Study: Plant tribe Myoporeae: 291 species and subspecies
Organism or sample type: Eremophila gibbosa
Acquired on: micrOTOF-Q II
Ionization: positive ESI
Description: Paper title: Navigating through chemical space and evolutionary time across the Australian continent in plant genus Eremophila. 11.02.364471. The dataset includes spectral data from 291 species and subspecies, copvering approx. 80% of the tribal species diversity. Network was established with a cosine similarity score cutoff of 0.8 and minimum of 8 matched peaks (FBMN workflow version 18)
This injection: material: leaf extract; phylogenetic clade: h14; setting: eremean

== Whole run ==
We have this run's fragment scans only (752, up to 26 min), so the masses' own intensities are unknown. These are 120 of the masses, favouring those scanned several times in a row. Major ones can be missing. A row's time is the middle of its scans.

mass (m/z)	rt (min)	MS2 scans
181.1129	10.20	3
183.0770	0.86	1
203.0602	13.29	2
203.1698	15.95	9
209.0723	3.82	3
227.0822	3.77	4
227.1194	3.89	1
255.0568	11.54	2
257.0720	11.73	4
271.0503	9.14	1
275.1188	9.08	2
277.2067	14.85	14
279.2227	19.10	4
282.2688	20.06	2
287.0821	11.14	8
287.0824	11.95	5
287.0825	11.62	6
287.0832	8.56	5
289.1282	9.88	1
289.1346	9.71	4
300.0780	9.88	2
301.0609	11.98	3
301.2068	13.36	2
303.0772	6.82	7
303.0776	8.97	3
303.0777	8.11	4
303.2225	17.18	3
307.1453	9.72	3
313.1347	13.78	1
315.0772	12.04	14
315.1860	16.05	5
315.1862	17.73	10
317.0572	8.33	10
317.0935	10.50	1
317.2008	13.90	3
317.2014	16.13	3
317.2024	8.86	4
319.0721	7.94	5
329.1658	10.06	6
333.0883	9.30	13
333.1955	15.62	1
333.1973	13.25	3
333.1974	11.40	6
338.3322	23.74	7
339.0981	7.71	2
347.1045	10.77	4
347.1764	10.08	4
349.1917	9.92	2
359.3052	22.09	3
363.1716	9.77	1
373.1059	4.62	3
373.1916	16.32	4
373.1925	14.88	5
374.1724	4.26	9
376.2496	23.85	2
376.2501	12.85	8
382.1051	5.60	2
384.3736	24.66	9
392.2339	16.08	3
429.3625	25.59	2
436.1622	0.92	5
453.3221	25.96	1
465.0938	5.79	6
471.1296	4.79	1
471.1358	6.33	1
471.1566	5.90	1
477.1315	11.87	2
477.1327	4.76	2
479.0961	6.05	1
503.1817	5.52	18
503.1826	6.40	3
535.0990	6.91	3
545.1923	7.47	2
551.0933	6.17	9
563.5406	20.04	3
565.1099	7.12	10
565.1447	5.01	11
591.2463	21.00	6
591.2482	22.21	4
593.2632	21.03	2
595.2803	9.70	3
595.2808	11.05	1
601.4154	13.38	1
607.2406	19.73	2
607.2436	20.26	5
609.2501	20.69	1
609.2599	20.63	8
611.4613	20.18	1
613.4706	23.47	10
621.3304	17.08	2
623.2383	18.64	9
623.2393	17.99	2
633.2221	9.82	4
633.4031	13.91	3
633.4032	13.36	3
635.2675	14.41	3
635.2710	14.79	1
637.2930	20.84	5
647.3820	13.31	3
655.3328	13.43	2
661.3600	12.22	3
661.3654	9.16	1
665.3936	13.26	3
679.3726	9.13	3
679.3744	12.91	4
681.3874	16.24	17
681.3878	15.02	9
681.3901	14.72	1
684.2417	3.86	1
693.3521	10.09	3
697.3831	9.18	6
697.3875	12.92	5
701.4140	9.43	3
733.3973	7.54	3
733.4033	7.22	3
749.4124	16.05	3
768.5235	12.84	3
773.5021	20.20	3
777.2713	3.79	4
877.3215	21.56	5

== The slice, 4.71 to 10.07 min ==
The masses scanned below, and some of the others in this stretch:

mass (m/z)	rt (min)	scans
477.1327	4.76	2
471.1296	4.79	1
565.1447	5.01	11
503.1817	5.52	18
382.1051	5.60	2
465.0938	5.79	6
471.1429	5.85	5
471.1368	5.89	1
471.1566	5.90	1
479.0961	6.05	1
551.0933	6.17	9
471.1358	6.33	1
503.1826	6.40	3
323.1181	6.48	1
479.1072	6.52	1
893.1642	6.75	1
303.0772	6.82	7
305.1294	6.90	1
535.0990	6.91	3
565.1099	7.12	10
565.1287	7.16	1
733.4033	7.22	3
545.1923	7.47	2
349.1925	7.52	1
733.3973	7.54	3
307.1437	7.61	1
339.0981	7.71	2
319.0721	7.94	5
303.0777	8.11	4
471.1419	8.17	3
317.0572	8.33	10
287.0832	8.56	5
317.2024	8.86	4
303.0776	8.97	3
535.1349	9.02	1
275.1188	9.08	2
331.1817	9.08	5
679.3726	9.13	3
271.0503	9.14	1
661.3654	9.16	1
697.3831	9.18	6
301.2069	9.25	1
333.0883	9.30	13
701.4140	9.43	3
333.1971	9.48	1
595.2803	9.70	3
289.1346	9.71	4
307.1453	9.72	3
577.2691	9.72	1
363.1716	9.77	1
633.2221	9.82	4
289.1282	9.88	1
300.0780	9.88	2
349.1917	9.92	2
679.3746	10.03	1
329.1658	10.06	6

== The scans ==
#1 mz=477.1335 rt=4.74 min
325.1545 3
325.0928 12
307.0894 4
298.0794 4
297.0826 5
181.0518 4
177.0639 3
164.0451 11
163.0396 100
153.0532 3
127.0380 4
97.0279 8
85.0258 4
Ion formula probably C23H25O11+. This scan alone may not settle the call. Estimated probability 0.55.
Peaks:
97.0279: C5H5O2+
127.0380: C6H7O3+
163.0396: C9H7O3+
297.0826: C10H17O10+ (loss of C13H8O)
325.0928: C15H17O8+ (loss of C8H8O3)

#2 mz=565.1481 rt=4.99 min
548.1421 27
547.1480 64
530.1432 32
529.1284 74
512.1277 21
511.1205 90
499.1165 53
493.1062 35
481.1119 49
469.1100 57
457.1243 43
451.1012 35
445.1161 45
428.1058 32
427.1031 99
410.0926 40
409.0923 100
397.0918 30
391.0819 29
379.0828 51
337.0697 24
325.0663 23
The ion is C26H29O14+. Estimated probability 1.00.
Peaks:
337.0697: C19H13O6+
379.0828: C14H19O12+ (loss of C12H10O2)
397.0918: C21H17O8+ (loss of C5H12O6)
445.1161: C22H21O10+ (loss of C4H8O4)
451.1012: C24H19O9+
469.1100: C24H21O10+
481.1119: C25H21O10+
511.1205: C26H23O11+ (loss of 3 H2O)
529.1284: C26H25O12+ (loss of 2 H2O)
547.1480: C26H27O13+ (loss of H2O)

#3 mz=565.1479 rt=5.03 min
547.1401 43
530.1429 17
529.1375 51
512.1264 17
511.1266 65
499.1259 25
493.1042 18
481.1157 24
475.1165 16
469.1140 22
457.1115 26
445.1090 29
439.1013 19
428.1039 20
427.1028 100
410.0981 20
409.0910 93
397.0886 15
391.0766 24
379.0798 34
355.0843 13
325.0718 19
Likely formula C26H28O14 ([M+H]+, ion C26H29O14+). This scan alone may not settle the call. Estimated probability 0.88.
Peaks:
325.0718: C18H13O6+
397.0886: C21H17O8+ (loss of C5H12O6)
439.1013: C23H19O9+
445.1090: C22H21O10+ (loss of C4H8O4)
457.1115: C23H21O10+ (loss of C3H8O4)
469.1140: C24H21O10+
481.1157: C25H21O10+
499.1259: C25H23O11+
511.1266: C26H23O11+ (loss of 3 H2O)
529.1375: C26H25O12+ (loss of 2 H2O)
547.1401: C26H27O13+ (loss of H2O)

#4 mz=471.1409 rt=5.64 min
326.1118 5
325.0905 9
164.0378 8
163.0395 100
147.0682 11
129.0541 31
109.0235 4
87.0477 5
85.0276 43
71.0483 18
Likely metal adduct ion. Estimated probability 0.58.

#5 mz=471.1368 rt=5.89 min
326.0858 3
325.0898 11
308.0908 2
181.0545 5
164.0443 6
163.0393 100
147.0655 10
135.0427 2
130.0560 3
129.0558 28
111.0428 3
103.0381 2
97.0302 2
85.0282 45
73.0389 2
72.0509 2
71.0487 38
Likely metal adduct ion. Estimated probability 0.58.

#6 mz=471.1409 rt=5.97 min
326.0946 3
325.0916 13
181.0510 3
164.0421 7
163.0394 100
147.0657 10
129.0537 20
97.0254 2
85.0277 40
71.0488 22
Likely metal adduct ion. Estimated probability 0.58.

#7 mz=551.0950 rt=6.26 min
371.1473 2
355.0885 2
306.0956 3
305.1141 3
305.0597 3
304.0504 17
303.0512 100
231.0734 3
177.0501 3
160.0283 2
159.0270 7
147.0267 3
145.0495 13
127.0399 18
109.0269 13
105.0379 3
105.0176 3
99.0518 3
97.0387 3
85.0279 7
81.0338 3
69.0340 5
[M+H]+ of C24H22O15; a weak lead is Quercetin 3-O-malonylglucoside, O=C(O)CC(=O)OCC1OC(Oc2c(-c3ccc(O)c(O)c3)oc3cc(O)cc(O)c3c2=O)C(O)C(O)C1O or something close to it. Estimated probability 0.66.
Peaks:
69.0340: C4H5O+
85.0279: C4H5O2+
109.0269: C6H5O2+
127.0399: C6H7O3+
145.0495: C6H9O4+
159.0270: C6H7O5+
303.0512: C15H11O7+

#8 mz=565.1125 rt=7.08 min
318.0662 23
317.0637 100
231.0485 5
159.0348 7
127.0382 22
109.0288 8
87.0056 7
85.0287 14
Likely Isorhamnetin 3-(6''-malonylglucoside), COc1cc(-c2oc3cc(O)cc(O)c3c(=O)c2OC2OC(COC(=O)CC(=O)O)C(O)C(O)C2O)ccc1O or a close isomer (C25H24O15, [M+H]+). Estimated probability 0.83. Likely class: Flavonoids. This scan alone may not settle the call.
Chance of each structure for C25H24O15 [M+H]+:
Isorhamnetin 3-(6''-malonylglucoside), COc1cc(-c2oc3cc(O)cc(O)c3c(=O)c2OC2OC(COC(=O)CC(=O)O)C(O)C(O)C2O)ccc1O: 0.44
other: 0.56
Peaks:
85.0287: C4H5O2+
109.0288: C6H5O2+
127.0382: C6H7O3+
231.0485: C9H11O7+
317.0637: C16H13O7+

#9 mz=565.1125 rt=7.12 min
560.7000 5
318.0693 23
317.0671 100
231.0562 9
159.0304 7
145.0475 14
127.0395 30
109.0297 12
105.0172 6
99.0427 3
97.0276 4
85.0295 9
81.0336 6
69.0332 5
[M+H]+ of C25H24O15; a weak lead is COc1c(-c2ccc(O)c(O)c2)oc2cc(OC3OC(COC(=O)CC(=O)O)C(O)C(O)C3O)cc(O)c2c1=O or something close to it. This scan alone may not settle the call. Estimated probability 0.51.
Peaks:
69.0332: C4H5O+
81.0336: C5H5O+
85.0295: C4H5O2+
105.0172: C3H5O4+
109.0297: C6H5O2+
127.0395: C6H7O3+
145.0475: C6H9O4+
159.0304: C6H7O5+
317.0671: C16H13O7+

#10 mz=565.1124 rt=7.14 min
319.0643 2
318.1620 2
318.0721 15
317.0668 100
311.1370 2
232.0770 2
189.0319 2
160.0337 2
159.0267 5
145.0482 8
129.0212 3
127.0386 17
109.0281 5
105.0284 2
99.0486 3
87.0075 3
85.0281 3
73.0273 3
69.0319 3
[M+H]+ of C25H24O15; a weak lead is COc1c(-c2ccc(O)c(O)c2)oc2cc(OC3OC(COC(=O)CC(=O)O)C(O)C(O)C3O)cc(O)c2c1=O or something close to it. This scan alone may not settle the call. Estimated probability 0.51.
Peaks:
109.0281: C6H5O2+
127.0386: C6H7O3+
145.0482: C6H9O4+
159.0267: C6H7O5+
317.0668: C16H13O7+

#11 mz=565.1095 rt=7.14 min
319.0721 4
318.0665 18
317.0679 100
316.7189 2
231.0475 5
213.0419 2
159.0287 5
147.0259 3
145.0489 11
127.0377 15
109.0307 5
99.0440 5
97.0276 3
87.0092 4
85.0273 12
Likely Isorhamnetin 3-(6''-malonylglucoside), COc1cc(-c2oc3cc(O)cc(O)c3c(=O)c2OC2OC(COC(=O)CC(=O)O)C(O)C(O)C2O)ccc1O or a close isomer (C25H24O15, [M+H]+). Estimated probability 0.89. Likely class: Flavonoids.
Chance of each structure for C25H24O15 [M+H]+:
Isorhamnetin 3-(6''-malonylglucoside), COc1cc(-c2oc3cc(O)cc(O)c3c(=O)c2OC2OC(COC(=O)CC(=O)O)C(O)C(O)C2O)ccc1O: 0.47
other: 0.53
Peaks:
85.0273: C4H5O2+
99.0440: C5H7O2+
127.0377: C6H7O3+
145.0489: C6H9O4+
159.0287: C6H7O5+
231.0475: C9H11O7+

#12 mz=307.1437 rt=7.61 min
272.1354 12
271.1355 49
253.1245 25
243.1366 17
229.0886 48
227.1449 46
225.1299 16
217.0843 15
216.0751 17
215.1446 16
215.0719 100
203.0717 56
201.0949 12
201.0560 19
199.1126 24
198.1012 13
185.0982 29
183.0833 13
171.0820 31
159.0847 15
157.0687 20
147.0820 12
Reads as calcium adduct ion (CaC15H25NO3+). Estimated probability 0.63.

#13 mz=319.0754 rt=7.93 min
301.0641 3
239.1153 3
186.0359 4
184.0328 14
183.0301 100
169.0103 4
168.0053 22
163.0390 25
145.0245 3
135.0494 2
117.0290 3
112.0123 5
Likely formula C16H14O7 ([M+H]+, ion C16H15O7+). Estimated probability 0.73.
Peaks:
163.0390: C9H7O3+ (loss of C7H8O4)
183.0301: C8H7O5+ (loss of C8H8O2)

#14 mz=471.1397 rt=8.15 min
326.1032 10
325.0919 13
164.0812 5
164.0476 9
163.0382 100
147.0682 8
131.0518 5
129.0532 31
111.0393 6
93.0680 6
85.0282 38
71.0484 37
Likely metal adduct ion. Estimated probability 0.58.

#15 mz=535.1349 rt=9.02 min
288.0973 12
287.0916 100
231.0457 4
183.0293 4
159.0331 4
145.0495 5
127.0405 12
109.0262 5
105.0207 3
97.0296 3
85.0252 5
Ion formula probably C25H27O13+. Estimated probability 0.54.
Chance of each structure for C25H26O13 [M+H]+:
COc1ccc(C2=COc3cc(OC4OC(COC(=O)CC(=O)O)C(O)C(O)C4O)cc(O)c3C2O)cc1: 0.12
other: 0.88
Peaks:
127.0405: C6H7O3+
145.0495: C6H9O4+
183.0293: C8H7O5+
287.0916: C16H15O5+

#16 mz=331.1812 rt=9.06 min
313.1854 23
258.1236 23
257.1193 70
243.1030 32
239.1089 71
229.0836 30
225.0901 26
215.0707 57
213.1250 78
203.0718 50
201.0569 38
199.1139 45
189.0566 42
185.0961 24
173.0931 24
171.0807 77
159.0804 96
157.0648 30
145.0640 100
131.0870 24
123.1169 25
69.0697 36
Reads as calcium adduct ion (CaC15H31O5+). Estimated probability 0.57.

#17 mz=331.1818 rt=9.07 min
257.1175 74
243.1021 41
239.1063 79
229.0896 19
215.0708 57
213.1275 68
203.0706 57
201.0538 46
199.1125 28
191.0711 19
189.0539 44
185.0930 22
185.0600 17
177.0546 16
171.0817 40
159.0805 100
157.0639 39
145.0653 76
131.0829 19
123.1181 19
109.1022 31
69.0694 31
Reads as calcium adduct ion (CaC15H31O5+). Estimated probability 0.57.

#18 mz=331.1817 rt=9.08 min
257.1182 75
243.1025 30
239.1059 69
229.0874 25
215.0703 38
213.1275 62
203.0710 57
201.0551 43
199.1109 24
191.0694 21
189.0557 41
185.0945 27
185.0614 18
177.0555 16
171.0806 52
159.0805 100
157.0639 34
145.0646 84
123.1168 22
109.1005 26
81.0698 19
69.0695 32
Reads as calcium adduct ion (CaC15H31O5+). Estimated probability 0.57.

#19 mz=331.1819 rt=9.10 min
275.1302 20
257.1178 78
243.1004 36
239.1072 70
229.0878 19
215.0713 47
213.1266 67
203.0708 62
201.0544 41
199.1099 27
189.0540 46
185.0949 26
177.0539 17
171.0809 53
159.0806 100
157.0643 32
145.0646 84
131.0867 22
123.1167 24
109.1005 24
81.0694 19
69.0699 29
Reads as calcium adduct ion (CaC15H31O5+). Estimated probability 0.57.

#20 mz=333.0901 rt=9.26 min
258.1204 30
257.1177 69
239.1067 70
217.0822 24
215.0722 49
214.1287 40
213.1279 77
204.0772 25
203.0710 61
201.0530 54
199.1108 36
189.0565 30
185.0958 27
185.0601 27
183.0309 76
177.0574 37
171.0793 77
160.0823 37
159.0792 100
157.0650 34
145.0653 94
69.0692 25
Reads as calcium adduct ion (CaC12H21O8+). Estimated probability 0.55.

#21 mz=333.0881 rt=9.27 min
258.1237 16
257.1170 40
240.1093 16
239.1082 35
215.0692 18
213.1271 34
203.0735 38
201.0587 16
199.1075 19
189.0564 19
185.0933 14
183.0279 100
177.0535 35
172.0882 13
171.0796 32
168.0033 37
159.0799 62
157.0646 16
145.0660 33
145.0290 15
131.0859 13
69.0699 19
Reads as calcium adduct ion (CaC12H21O8+). Estimated probability 0.55.

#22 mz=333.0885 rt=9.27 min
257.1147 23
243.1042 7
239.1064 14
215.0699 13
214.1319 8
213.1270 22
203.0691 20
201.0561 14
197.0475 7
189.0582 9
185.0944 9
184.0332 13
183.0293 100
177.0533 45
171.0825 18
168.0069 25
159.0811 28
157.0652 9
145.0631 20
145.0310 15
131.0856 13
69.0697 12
Reads as calcium adduct ion (CaC12H21O8+). Estimated probability 0.55.

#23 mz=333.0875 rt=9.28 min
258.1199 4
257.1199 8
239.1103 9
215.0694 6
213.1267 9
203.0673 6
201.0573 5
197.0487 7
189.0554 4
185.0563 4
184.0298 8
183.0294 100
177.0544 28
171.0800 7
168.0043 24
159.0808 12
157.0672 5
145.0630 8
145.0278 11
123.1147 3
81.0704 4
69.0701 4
Reads as calcium adduct ion (CaC12H21O8+). Estimated probability 0.55.

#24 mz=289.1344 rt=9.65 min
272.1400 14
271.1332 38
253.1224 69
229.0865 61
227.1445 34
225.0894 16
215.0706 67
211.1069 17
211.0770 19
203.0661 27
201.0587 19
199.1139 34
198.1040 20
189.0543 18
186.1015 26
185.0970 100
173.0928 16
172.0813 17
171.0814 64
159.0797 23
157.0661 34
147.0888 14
Reads as calcium adduct ion (CaC15H23NO2+). Estimated probability 0.55.

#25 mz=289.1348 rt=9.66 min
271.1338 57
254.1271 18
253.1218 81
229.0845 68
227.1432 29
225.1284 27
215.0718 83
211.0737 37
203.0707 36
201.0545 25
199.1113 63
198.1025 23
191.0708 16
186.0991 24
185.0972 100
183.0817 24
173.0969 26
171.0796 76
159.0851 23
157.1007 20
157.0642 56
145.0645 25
Reads as calcium adduct ion (CaC15H23NO2+). Estimated probability 0.55.

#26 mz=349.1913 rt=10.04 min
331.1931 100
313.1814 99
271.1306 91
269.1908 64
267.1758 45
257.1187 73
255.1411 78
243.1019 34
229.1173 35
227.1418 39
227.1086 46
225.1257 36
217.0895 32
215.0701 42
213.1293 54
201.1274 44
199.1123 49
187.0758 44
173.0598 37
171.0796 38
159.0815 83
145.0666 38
Reads as calcium adduct ion (CaC16H32NO3Na+). Estimated probability 0.52.

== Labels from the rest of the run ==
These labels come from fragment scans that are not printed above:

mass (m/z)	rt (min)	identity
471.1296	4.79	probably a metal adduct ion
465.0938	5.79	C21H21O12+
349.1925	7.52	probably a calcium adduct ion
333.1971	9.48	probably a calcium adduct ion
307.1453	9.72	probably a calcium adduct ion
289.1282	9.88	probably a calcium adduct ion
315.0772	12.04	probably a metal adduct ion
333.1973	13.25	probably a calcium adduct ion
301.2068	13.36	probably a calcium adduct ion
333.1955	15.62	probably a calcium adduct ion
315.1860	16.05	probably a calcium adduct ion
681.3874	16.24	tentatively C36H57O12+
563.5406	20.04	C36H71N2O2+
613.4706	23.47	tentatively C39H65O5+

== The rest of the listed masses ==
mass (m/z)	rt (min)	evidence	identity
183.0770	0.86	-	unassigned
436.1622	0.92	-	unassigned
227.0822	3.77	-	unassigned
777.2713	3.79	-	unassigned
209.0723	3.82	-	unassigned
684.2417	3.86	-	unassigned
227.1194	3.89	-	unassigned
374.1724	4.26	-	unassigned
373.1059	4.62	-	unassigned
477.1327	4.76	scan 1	tentatively C23H25O11+
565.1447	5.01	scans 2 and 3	probably C26H28O14 [M+H]+
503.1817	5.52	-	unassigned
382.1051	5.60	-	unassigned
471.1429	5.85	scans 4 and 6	probably a metal adduct ion
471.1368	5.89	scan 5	probably a metal adduct ion
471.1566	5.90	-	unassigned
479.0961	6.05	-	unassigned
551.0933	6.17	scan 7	tentatively Quercetin 3-O-malonylglucoside or an isomer, C24H22O15 [M+H]+
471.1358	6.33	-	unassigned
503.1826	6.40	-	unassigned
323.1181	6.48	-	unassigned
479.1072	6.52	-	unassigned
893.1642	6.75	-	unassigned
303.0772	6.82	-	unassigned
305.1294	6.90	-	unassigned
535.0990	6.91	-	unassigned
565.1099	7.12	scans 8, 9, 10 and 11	likely Isorhamnetin 3-(6''-malonylglucoside) or an isomer, C25H24O15 [M+H]+
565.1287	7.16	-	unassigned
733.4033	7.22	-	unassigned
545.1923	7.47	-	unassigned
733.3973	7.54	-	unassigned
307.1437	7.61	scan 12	probably a calcium adduct ion
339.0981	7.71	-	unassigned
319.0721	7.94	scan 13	probably C16H14O7 [M+H]+
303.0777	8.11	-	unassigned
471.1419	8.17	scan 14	probably a metal adduct ion
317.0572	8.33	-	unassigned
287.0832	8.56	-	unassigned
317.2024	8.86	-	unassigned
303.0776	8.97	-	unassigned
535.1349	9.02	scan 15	tentatively C25H27O13+
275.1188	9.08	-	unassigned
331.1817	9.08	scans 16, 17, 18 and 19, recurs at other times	probably a calcium adduct ion (perhaps background, or a peak's tail)
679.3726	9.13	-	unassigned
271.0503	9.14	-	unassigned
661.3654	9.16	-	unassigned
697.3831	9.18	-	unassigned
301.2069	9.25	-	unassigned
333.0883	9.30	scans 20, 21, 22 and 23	probably a calcium adduct ion
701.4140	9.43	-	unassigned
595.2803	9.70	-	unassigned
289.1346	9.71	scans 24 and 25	probably a calcium adduct ion
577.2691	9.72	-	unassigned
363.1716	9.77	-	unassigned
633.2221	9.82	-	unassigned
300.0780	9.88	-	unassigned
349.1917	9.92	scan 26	probably a calcium adduct ion
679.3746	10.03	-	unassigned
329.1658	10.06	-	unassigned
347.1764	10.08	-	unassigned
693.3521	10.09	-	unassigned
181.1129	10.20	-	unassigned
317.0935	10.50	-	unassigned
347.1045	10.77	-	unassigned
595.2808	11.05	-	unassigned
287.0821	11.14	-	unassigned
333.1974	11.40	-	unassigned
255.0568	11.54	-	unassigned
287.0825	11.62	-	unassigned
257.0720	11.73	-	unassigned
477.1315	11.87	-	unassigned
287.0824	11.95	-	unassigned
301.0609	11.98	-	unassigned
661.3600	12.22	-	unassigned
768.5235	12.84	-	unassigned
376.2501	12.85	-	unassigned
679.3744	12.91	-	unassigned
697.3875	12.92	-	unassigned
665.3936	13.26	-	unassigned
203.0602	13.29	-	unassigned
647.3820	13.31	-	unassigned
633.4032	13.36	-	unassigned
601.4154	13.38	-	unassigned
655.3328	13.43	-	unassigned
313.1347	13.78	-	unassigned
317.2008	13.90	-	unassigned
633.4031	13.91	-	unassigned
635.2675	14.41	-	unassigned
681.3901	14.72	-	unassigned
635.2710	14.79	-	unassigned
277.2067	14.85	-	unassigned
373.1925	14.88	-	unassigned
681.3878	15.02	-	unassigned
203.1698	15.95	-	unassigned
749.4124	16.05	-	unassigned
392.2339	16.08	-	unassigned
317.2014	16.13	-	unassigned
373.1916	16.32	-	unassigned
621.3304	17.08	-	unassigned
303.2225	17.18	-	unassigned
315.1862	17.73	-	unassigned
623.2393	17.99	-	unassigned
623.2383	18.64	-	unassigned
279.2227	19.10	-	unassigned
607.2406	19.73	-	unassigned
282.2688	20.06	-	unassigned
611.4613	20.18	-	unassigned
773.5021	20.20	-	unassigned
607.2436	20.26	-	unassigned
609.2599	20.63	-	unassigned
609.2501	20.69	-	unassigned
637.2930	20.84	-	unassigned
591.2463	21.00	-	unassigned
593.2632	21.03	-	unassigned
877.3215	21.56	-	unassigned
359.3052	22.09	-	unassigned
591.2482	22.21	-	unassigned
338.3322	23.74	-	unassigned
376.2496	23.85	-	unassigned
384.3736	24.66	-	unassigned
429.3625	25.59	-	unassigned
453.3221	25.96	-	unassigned